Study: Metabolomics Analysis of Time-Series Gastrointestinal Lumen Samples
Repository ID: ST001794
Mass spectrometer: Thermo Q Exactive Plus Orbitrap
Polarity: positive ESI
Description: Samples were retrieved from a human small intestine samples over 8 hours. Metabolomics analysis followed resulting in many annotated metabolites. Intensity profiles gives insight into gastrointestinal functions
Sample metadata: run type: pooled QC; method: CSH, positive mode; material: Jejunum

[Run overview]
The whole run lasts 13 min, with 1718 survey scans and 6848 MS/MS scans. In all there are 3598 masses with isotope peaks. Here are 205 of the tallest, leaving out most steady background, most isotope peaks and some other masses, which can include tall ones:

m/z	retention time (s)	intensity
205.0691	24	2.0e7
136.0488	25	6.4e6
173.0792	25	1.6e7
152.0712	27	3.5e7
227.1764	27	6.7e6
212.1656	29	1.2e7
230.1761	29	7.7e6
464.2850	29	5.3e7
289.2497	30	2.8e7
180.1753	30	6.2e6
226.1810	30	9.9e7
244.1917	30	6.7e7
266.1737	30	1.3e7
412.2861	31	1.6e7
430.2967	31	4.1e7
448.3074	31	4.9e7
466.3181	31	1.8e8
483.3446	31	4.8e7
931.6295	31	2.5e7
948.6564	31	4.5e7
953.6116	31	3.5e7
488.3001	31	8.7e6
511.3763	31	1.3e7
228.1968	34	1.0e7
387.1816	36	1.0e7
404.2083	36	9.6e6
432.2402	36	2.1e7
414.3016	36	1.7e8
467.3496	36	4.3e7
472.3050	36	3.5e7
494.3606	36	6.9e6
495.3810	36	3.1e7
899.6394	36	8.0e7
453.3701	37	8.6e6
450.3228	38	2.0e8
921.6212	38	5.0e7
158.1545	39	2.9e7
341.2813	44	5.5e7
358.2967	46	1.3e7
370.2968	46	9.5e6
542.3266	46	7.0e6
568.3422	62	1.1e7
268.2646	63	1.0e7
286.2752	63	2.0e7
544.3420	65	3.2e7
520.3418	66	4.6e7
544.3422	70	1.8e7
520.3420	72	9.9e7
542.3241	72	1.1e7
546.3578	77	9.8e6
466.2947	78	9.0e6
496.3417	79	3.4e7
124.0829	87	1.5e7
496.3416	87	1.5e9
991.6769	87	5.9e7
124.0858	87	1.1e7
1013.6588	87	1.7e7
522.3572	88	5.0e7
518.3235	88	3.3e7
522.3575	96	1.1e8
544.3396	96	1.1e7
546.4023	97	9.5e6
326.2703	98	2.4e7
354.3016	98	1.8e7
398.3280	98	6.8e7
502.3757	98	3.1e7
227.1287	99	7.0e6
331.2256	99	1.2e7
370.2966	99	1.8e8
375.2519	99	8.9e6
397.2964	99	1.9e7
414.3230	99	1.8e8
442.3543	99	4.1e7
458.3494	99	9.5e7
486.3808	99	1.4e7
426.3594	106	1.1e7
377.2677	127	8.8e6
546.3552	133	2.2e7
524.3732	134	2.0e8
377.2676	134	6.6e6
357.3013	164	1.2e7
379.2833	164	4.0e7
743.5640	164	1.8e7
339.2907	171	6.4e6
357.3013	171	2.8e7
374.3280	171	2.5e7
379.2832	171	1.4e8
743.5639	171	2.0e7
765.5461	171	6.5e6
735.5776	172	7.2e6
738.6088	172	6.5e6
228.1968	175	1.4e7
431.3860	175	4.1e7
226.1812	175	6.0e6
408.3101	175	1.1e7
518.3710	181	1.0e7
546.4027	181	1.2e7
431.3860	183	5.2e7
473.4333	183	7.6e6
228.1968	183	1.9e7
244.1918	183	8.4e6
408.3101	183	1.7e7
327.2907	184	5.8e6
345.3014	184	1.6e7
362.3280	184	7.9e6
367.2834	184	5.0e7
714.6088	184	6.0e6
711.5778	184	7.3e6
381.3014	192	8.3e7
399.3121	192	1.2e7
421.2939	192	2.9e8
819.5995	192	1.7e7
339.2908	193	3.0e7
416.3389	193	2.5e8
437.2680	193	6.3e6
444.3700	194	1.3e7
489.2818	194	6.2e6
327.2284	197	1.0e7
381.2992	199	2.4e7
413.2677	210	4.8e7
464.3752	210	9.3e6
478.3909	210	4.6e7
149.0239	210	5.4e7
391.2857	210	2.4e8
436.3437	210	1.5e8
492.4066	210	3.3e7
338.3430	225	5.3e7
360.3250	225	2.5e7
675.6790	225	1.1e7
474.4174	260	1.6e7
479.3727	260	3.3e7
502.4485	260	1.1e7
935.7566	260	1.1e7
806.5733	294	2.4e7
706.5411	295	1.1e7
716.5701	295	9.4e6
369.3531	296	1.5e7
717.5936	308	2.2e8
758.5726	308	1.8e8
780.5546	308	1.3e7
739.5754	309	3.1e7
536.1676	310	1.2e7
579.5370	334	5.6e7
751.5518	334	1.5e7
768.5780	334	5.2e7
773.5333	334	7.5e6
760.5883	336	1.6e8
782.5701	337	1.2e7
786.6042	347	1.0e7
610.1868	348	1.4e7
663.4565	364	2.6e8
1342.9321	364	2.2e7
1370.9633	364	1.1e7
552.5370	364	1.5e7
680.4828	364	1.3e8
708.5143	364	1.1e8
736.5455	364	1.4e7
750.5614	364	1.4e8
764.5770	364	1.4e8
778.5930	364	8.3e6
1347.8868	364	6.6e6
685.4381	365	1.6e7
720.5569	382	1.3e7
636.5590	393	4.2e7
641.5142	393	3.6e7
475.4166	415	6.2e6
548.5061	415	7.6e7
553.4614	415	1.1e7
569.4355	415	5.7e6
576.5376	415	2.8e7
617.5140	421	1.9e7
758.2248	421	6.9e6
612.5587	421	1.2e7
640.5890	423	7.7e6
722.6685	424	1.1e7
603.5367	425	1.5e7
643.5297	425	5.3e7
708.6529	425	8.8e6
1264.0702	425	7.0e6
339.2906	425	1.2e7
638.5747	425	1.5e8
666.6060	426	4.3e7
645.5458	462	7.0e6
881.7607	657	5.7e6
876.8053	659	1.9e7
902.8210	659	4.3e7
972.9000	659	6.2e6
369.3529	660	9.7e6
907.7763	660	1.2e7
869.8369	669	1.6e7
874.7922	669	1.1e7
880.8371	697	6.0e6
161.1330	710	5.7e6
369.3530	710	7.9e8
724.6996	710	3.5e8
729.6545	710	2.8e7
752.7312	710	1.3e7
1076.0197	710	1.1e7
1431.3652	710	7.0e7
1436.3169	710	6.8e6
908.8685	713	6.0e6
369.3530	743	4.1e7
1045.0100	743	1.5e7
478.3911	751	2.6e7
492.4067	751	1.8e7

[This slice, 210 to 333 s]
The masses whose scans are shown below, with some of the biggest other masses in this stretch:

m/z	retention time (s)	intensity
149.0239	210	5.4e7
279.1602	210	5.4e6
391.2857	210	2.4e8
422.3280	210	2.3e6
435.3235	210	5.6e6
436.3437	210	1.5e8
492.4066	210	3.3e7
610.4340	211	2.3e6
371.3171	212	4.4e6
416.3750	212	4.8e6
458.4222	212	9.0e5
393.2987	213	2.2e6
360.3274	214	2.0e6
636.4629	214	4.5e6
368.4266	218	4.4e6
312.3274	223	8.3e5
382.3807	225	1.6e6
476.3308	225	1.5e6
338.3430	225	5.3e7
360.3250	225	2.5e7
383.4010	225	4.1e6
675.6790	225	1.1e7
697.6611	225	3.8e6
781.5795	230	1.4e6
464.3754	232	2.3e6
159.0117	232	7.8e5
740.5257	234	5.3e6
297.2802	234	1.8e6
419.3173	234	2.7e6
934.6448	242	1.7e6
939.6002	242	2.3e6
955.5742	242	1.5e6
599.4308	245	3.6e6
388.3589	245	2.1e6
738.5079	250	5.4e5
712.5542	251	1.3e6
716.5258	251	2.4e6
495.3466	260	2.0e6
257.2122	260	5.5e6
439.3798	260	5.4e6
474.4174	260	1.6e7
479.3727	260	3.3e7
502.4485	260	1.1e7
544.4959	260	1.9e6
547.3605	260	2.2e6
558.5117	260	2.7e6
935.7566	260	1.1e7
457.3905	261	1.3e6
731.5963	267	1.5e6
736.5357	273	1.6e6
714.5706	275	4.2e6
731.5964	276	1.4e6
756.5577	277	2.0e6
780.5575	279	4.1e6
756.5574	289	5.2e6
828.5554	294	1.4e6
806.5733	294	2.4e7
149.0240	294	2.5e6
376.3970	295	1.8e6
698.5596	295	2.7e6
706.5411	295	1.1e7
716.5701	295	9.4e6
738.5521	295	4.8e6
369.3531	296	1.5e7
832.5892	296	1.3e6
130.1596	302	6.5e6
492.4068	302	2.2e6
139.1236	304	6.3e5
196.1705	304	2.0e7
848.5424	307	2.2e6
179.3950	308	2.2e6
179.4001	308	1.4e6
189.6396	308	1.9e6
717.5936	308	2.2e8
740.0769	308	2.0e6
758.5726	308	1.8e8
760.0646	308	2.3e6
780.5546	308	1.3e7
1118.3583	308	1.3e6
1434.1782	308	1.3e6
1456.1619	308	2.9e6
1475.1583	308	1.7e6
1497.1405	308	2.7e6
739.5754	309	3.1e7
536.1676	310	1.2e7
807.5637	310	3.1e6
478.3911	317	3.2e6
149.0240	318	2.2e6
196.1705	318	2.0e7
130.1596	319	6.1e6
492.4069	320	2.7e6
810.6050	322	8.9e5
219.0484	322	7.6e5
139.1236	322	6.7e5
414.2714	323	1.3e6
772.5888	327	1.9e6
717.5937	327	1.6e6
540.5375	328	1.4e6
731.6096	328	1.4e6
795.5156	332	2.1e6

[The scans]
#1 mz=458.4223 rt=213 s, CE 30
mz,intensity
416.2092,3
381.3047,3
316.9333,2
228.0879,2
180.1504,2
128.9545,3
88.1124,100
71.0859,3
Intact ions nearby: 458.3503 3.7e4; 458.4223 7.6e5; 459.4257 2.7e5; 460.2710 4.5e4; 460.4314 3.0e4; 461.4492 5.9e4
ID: Best ion formula, uncertain: C27H56NO4+. A better scan would help confirm this.
Structure candidates for C27H55NO4 [M+H]+, most likely first: 5% CCCCC(=O)OCC(C)(CC)COC(CCC(C)(CC)NC(CC)CC)(OC)C(C)C; 95% something else

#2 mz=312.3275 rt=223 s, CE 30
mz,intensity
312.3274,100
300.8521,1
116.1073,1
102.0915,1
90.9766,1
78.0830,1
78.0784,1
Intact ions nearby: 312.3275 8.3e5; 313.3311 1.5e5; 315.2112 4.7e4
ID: Ion formula C20H42NO+; adduct and structure open. A better scan would help confirm this.

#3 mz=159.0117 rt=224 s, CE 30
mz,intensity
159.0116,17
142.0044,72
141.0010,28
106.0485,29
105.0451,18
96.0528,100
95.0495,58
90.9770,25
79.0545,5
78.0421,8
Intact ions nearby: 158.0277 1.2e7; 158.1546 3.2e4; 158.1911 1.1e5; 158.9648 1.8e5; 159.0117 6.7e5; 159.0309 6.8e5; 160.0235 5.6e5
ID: Ion formula C6H7O3S+; adduct and structure open. Some main peaks are unassigned, so the spectrum may be mixed. The spectrum may be mixed.

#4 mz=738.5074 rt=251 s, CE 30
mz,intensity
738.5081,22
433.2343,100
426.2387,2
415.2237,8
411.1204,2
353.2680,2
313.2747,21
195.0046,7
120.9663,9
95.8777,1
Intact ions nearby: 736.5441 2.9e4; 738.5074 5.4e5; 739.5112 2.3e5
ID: Likely LNAPE 16:0/N-18:2, CCCCCC=CCC=CCCCCCCCC(=O)NCCOP(=O)(O)OCC(O)COC(=O)CCCCCCCCCCCCCCC or a close isomer (C39H74NO8P, [M+Na]+). Likely class: Glycerophospholipids.

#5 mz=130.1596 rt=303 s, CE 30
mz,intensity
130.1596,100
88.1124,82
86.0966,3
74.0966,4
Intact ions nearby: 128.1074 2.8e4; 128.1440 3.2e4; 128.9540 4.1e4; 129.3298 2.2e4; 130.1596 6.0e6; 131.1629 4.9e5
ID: Ion formula C8H20N+; adduct and structure open. Likely class: Organonitrogen compounds.

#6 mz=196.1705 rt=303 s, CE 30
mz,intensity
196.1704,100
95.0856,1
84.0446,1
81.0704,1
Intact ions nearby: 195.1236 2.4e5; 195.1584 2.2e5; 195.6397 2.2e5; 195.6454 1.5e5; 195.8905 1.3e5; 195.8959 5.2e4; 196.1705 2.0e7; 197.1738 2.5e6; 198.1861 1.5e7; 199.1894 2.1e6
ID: Ion formula C12H22NO+; adduct and structure open.

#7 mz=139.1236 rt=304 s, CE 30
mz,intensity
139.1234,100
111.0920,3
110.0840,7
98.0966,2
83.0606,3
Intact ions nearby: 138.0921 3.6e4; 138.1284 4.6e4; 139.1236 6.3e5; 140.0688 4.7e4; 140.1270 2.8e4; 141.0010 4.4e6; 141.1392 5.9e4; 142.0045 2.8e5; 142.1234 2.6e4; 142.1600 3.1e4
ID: Ion formula C8H15N2+; adduct and structure open.

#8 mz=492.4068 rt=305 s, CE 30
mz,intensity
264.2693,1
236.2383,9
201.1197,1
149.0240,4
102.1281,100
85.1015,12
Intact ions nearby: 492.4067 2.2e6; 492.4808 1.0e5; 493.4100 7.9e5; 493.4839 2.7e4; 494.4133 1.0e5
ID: Best ion formula, uncertain: C30H54NO4+.

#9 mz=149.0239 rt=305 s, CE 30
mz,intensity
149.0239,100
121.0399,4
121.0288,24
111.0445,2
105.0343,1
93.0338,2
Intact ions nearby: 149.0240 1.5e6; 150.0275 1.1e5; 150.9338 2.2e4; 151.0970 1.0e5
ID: Ion formula C8H5O3+; adduct and structure open. Possibly formed in the source.

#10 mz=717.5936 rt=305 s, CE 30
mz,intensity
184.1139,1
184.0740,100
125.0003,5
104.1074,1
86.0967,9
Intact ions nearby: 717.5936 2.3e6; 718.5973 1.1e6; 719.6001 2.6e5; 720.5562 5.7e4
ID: Lipid: SM 35:1;O2 (C40H81N2O6P, [M+H]+). Sum composition; the individual chains are not resolved.

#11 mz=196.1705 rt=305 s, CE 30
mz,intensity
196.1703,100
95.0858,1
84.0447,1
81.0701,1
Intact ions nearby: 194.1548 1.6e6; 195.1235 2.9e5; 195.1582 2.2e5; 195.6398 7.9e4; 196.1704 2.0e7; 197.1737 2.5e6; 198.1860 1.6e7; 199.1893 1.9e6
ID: Ion formula C12H22NO+; adduct and structure open.

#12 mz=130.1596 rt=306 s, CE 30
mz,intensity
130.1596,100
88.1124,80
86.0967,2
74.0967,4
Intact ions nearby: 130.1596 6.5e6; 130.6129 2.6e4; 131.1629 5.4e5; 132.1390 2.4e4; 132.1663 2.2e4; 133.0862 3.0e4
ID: Ion formula C8H20N+; adduct and structure open. Likely class: Organonitrogen compounds.

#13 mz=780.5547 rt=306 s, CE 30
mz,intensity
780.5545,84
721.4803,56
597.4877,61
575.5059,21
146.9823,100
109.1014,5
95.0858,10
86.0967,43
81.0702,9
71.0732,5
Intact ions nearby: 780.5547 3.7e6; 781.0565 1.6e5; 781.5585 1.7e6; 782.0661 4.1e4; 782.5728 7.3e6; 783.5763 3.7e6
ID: Ion formula C42H80NNaO8P+; adduct and structure open. Likely class: Glycerophospholipids.

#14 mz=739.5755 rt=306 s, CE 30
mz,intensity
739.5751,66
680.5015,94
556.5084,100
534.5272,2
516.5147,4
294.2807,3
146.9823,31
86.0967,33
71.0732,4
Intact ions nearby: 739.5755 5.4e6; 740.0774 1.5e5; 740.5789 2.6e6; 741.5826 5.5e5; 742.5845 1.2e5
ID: Comes out with scan 10, and the two masses fit one molecule, C40H81N2O6P, as [M+H]+ there and [M+Na]+ here. The ion is then C40H81N2NaO6P+.

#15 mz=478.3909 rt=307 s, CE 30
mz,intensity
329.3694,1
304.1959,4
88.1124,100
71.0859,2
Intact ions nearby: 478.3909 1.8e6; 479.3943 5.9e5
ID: Ion formula C29H52NO4+; adduct and structure open. Likely class: Steroids and steroid derivatives.

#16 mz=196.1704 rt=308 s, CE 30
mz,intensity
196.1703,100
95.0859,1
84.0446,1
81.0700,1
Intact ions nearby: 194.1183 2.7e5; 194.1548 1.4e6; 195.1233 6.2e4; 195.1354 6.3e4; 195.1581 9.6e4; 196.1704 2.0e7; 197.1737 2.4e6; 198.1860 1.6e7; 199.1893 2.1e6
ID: Ion formula C12H22NO+; adduct and structure open.

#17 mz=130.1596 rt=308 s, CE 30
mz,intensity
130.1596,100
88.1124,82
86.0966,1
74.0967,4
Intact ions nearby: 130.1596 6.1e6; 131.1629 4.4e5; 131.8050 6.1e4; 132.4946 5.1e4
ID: Ion formula C8H20N+; adduct and structure open. Likely class: Organonitrogen compounds.

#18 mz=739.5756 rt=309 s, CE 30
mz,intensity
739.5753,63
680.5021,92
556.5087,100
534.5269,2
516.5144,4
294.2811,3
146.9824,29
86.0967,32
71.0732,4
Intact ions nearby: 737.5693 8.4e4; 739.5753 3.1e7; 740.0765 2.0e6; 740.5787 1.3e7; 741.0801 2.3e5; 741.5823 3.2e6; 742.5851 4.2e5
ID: Elutes with scan 10, and the two masses fit one molecule, C40H81N2O6P, as [M+H]+ there and [M+Na]+ here. That would make the ion C40H81N2NaO6P+.

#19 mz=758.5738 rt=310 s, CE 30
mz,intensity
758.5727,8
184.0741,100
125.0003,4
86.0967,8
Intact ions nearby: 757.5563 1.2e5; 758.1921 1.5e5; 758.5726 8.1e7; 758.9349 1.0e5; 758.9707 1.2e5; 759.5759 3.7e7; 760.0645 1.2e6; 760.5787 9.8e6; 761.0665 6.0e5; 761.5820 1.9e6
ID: [M+H]+ of PC 34:2, C42H80NO8P.

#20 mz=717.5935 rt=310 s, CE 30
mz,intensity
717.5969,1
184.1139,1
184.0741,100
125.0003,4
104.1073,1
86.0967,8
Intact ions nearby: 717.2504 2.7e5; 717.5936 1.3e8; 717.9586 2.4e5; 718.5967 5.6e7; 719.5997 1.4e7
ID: [M+H]+ of SM 35:1;O2, C40H81N2O6P (rule-based lipid annotation).

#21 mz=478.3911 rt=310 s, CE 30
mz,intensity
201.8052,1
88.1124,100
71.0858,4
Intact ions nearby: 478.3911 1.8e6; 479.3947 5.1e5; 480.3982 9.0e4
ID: Ion formula C29H52NO4+; adduct and structure open. Likely class: Steroids and steroid derivatives.

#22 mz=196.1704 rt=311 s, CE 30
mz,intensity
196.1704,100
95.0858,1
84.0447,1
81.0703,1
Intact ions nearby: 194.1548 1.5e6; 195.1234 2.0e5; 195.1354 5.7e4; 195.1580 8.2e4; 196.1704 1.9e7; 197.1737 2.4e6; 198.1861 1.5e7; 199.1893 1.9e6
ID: Ion formula C12H22NO+; adduct and structure open.

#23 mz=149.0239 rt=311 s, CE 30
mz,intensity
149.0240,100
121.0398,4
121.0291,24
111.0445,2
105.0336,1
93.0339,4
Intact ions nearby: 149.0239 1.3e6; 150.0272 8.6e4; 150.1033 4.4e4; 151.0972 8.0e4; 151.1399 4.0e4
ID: Ion formula C8H5O3+; adduct and structure open. Possibly formed in the source.

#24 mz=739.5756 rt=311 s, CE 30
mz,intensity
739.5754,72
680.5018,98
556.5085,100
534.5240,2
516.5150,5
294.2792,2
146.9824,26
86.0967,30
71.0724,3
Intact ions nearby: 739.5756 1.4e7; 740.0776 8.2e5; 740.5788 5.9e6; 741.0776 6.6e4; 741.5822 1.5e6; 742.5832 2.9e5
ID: Appears at about the same time as scan 10, and the two masses fit one molecule, C40H81N2O6P, as [M+H]+ there and [M+Na]+ here. The ion is then C40H81N2NaO6P+.

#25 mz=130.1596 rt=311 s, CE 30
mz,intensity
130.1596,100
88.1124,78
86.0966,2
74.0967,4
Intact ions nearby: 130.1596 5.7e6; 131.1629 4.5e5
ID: Ion formula C8H20N+; adduct and structure open. Likely class: Organonitrogen compounds.

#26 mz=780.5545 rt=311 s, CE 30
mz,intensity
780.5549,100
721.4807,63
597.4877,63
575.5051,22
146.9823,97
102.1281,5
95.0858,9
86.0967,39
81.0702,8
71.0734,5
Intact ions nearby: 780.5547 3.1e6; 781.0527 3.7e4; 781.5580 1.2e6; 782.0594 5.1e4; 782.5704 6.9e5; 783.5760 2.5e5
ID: Elutes with scan 19, and the two masses fit one molecule, C42H80NO8P, as [M+H]+ there and [M+Na]+ here. The ion is then C42H80NNaO8P+.

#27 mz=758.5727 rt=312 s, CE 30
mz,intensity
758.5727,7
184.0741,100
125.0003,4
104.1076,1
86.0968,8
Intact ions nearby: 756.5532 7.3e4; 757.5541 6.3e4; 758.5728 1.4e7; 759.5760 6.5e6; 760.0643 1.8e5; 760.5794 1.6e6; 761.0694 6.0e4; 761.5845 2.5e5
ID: [M+H]+ of PC 34:2, C42H80NO8P.

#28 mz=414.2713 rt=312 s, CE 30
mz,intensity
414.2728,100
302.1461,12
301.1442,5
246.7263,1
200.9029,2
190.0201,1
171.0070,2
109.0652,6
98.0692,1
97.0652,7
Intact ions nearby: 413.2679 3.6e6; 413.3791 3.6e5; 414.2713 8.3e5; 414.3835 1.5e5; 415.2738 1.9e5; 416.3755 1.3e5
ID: By mass alone: 109.0652 C7H9O+, 97.0652 C6H9O+.

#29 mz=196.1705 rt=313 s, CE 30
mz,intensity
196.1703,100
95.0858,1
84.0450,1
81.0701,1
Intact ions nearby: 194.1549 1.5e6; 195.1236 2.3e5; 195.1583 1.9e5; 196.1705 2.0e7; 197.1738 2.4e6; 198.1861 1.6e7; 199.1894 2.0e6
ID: Ion formula C12H22NO+; adduct and structure open.

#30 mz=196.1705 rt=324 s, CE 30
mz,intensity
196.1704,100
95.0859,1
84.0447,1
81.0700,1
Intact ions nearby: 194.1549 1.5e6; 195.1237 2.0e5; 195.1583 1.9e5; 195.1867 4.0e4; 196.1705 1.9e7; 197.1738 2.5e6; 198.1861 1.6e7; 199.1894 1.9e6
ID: Ion formula C12H22NO+; adduct and structure open.

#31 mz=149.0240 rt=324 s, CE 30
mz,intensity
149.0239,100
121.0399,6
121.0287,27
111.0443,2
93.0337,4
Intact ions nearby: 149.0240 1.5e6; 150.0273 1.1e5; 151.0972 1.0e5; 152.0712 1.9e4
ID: Ion formula C8H5O3+; adduct and structure open. Possibly formed in the source.

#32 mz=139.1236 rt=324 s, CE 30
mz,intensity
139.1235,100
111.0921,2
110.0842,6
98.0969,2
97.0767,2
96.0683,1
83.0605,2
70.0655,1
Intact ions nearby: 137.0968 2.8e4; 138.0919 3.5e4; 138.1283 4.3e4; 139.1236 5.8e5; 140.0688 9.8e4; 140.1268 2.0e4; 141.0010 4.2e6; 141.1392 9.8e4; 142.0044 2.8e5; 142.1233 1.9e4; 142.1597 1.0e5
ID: Ion formula C8H15N2+; adduct and structure open.

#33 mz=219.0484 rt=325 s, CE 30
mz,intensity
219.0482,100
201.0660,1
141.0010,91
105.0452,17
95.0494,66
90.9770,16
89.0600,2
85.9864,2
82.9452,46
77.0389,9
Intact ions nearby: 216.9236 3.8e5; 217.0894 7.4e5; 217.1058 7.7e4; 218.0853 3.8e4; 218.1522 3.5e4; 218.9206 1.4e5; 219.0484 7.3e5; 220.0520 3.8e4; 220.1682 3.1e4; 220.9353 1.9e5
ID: C12H10O2S, seen as [M+H]+; assigned to Diphenylsulfone, O=S(=O)(c1ccccc1)c1ccccc1. Likely class: Benzene and substituted derivatives.
Structure candidates for C12H10O2S [M+H]+, most likely first: 91% Diphenylsulfone, O=S(=O)(c1ccccc1)c1ccccc1; 9% something else

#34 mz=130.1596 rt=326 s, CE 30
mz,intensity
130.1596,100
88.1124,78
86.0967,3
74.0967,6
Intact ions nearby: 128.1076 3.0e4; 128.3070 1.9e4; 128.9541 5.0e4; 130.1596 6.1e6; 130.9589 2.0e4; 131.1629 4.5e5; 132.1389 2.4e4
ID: Ion formula C8H20N+; adduct and structure open. Likely class: Organonitrogen compounds.

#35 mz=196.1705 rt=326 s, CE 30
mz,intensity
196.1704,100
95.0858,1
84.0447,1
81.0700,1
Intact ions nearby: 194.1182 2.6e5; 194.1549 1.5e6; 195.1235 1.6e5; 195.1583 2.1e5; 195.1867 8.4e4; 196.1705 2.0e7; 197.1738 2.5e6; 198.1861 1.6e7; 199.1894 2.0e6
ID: Ion formula C12H22NO+; adduct and structure open.

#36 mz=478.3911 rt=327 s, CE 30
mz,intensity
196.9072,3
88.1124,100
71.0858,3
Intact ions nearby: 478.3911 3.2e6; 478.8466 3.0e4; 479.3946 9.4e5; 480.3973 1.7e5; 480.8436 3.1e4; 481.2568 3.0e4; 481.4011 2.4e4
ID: Ion formula C29H52NO4+; adduct and structure open. Likely class: Steroids and steroid derivatives.

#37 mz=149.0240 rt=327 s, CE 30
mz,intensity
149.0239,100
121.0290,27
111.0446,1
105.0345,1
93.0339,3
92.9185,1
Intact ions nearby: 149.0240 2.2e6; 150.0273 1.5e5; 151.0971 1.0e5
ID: Ion formula C8H5O3+; adduct and structure open. Possibly formed in the source.

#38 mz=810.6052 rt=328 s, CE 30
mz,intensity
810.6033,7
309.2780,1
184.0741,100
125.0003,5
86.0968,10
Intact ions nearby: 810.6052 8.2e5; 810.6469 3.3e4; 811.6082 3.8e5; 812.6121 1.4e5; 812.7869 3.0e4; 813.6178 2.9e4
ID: Ion C46H85NO8P+, likely [M+H]+ of C46H84NO8P; structure open. Likely class: Glycerophospholipids.

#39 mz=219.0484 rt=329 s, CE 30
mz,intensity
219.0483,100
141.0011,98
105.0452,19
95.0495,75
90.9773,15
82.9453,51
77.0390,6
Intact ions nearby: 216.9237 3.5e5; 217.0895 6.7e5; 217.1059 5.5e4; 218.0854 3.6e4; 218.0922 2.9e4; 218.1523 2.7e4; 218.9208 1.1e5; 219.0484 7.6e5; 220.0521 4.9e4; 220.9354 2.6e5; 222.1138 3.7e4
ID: C12H10O2S, seen as [M+H]+; assigned to Diphenylsulfone, O=S(=O)(c1ccccc1)c1ccccc1. Likely class: Benzene and substituted derivatives.
Structure candidates for C12H10O2S [M+H]+, most likely first: 91% Diphenylsulfone, O=S(=O)(c1ccccc1)c1ccccc1; 9% something else

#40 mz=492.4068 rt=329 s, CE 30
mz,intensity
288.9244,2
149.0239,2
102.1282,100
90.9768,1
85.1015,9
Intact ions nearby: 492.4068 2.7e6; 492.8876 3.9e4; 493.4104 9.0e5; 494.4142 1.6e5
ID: Best ion formula, uncertain: C30H54NO4+.

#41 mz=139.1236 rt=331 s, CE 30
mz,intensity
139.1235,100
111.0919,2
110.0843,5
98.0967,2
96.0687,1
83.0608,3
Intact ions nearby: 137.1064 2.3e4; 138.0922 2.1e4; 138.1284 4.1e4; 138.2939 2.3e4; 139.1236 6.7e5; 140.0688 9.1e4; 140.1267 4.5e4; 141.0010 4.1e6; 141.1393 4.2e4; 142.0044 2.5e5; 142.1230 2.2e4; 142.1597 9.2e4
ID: Ion formula C8H15N2+; adduct and structure open.

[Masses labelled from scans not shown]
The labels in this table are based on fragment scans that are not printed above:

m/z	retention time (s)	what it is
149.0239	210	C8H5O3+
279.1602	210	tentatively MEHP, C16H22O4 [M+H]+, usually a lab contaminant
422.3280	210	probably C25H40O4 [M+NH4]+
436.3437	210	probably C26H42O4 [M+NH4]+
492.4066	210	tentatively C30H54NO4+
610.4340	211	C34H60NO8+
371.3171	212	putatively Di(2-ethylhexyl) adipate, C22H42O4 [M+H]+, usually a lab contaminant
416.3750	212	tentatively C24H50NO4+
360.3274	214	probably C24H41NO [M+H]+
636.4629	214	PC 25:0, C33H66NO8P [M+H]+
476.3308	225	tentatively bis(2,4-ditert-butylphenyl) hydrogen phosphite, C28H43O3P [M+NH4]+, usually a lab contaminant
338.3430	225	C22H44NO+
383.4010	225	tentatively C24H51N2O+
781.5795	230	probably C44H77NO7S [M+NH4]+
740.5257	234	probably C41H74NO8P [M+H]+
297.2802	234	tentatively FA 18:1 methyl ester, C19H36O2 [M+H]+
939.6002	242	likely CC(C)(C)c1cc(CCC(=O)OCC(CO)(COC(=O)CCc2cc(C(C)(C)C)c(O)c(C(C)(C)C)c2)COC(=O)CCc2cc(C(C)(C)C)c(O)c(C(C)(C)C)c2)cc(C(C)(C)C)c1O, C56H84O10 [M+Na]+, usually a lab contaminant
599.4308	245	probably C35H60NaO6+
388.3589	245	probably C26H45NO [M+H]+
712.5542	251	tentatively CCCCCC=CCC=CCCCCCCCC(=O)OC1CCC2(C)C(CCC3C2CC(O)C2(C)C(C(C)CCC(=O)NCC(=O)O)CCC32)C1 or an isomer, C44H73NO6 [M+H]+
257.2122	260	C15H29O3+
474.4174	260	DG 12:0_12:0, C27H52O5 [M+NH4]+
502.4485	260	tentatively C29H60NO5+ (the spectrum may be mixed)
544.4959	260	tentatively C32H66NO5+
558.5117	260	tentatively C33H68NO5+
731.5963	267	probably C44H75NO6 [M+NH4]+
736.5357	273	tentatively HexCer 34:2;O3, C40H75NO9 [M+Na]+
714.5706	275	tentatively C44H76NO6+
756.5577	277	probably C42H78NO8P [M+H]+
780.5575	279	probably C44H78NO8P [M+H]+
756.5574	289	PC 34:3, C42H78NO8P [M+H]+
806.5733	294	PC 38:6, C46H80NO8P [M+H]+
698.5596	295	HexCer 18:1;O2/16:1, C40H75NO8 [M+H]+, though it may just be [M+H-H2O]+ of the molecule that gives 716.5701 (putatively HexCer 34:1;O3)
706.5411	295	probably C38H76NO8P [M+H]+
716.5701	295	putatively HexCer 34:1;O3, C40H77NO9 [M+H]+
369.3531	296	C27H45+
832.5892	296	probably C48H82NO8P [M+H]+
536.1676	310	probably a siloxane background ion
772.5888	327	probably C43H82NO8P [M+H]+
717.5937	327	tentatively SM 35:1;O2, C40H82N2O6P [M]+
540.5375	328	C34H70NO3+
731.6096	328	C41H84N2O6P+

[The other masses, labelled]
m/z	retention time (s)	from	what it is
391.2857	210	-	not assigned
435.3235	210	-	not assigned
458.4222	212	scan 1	tentatively C27H56NO4+
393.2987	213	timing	probably [M+Na]+ of the molecule that gives 371.3171 (putatively Di(2-ethylhexyl) adipate), usually a lab contaminant
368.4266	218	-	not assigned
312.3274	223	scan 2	probably C20H42NO+
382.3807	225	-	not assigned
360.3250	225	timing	probably [M+Na]+ of the molecule that gives 338.3430 (C22H43NO)
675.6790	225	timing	probably [2M+H]+ of the molecule that gives 338.3430 (C22H43NO)
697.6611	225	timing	probably [2M+Na]+ of the molecule that gives 338.3430 (C22H43NO)
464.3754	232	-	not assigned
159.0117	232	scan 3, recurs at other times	probably C6H7O3S+ (the spectrum may be mixed) (perhaps background, or a peak's tail)
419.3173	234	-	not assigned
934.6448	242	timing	probably [M+NH4]+ of the molecule that gives 939.6002 (C56H84O10), usually a lab contaminant
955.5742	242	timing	probably [M+K]+ of the molecule that gives 939.6002 (C56H84O10), usually a lab contaminant
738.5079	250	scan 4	likely LNAPE 16:0/N-18:2 or an isomer, C39H74NO8P [M+Na]+
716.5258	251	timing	probably [M+H]+ of the molecule that gives 738.5079 (likely LNAPE 16:0/N-18:2 or an isomer)
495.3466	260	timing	probably [M+K]+ of the molecule that gives 474.4174 (DG 12:0_12:0)
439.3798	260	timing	probably [M+H-H2O]+ of the molecule that gives 474.4174 (DG 12:0_12:0)
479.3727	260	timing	probably [M+Na]+ of the molecule that gives 474.4174 (DG 12:0_12:0)
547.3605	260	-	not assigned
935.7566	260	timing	probably [2M+Na]+ of the molecule that gives 474.4174 (DG 12:0_12:0)
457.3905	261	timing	probably [M+H]+ of the molecule that gives 474.4174 (DG 12:0_12:0)
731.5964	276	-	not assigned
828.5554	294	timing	probably [M+Na]+ of the molecule that gives 806.5733 (PC 38:6)
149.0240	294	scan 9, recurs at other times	C8H5O3+ (perhaps background, or a peak's tail)
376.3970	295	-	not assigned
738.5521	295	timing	probably [M+Na]+ of the molecule that gives 716.5701 (putatively HexCer 34:1;O3)
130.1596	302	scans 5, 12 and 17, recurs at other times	C8H20N+ (perhaps background, or a peak's tail)
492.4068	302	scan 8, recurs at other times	tentatively C30H54NO4+ (perhaps background, or a peak's tail)
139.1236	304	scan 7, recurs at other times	C8H15N2+ (perhaps background, or a peak's tail)
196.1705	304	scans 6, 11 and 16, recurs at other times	C12H22NO+ (perhaps background, or a peak's tail)
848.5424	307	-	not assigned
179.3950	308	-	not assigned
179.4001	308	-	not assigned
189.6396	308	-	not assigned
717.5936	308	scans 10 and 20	SM 35:1;O2, C40H81N2O6P [M+H]+
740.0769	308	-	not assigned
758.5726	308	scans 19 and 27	PC 34:2, C42H80NO8P [M+H]+
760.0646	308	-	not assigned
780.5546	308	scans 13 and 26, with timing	probably [M+Na]+ of the molecule that gives 758.5726 (PC 34:2)
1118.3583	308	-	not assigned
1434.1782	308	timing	probably [2M+H]+ of the molecule that gives 717.5936 (SM 35:1;O2)
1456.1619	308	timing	probably [2M+Na]+ of the molecule that gives 717.5936 (SM 35:1;O2)
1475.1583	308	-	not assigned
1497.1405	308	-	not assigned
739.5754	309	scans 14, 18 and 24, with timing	probably [M+Na]+ of the molecule that gives 717.5936 (SM 35:1;O2)
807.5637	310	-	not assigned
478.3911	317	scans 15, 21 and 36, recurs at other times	C29H52NO4+ (perhaps background, or a peak's tail)
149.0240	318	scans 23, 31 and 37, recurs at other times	C8H5O3+ (perhaps background, or a peak's tail)
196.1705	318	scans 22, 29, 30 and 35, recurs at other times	C12H22NO+ (perhaps background, or a peak's tail)
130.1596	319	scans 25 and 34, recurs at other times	C8H20N+ (perhaps background, or a peak's tail)
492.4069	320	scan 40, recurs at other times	tentatively C30H54NO4+ (perhaps background, or a peak's tail)
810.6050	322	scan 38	probably C46H84NO8P [M+H]+
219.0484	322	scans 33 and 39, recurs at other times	Diphenylsulfone, C12H10O2S [M+H]+, usually a lab contaminant (perhaps background, or a peak's tail)
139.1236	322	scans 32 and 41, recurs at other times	C8H15N2+ (perhaps background, or a peak's tail)
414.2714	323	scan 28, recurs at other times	not assigned (perhaps background, or a peak's tail)
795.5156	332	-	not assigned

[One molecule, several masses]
- At 212 s, 2 masses probably come from one molecule, putatively Di(2-ethylhexyl) adipate (C22H42O4), usually a lab contaminant: 371.3171 [M+H]+ and 393.2987 [M+Na]+.
- At 225 s, 4 masses probably come from one molecule, C22H43NO: 338.3430 [M+H]+, 360.3250 [M+Na]+, 675.6790 [2M+H]+ and 697.6611 [2M+Na]+.
- At 242 s, 3 masses probably come from one molecule, likely CC(C)(C)c1cc(CCC(=O)OCC(CO)(COC(=O)CCc2cc(C(C)(C)C)c(O)c(C(C)(C)C)c2)COC(=O)CCc2cc(C(C)(C)C)c(O)c(C(C)(C)C)c2)cc(C(C)(C)C)c1O (C56H84O10), usually a lab contaminant: 939.6002 [M+Na]+, 934.6448 [M+NH4]+ and 955.5742 [M+K]+.
- At 250 s, 2 masses probably come from one molecule, likely LNAPE 16:0/N-18:2 or an isomer (C39H74NO8P): 738.5079 [M+Na]+ and 716.5258 [M+H]+.
- At 260 s, 6 masses probably come from one molecule, DG 12:0_12:0 (C27H52O5): 474.4174 [M+NH4]+, 457.3905 [M+H]+, 479.3727 [M+Na]+, 495.3466 [M+K]+, 439.3798 [M+H-H2O]+ and 935.7566 [2M+Na]+.
- At 294 s, 2 masses probably come from one molecule, PC 38:6 (C46H80NO8P): 806.5733 [M+H]+ and 828.5554 [M+Na]+.
- At 295 s, 2 masses probably come from one molecule, putatively HexCer 34:1;O3 (C40H77NO9): 716.5701 [M+H]+ and 738.5521 [M+Na]+.
- At 308 s, 4 masses probably come from one molecule, SM 35:1;O2 (C40H81N2O6P): 717.5936 [M+H]+, 739.5754 [M+Na]+, 1434.1782 [2M+H]+ and 1456.1619 [2M+Na]+.
- At 308 s, 2 masses probably come from one molecule, PC 34:2 (C42H80NO8P): 758.5726 [M+H]+ and 780.5546 [M+Na]+.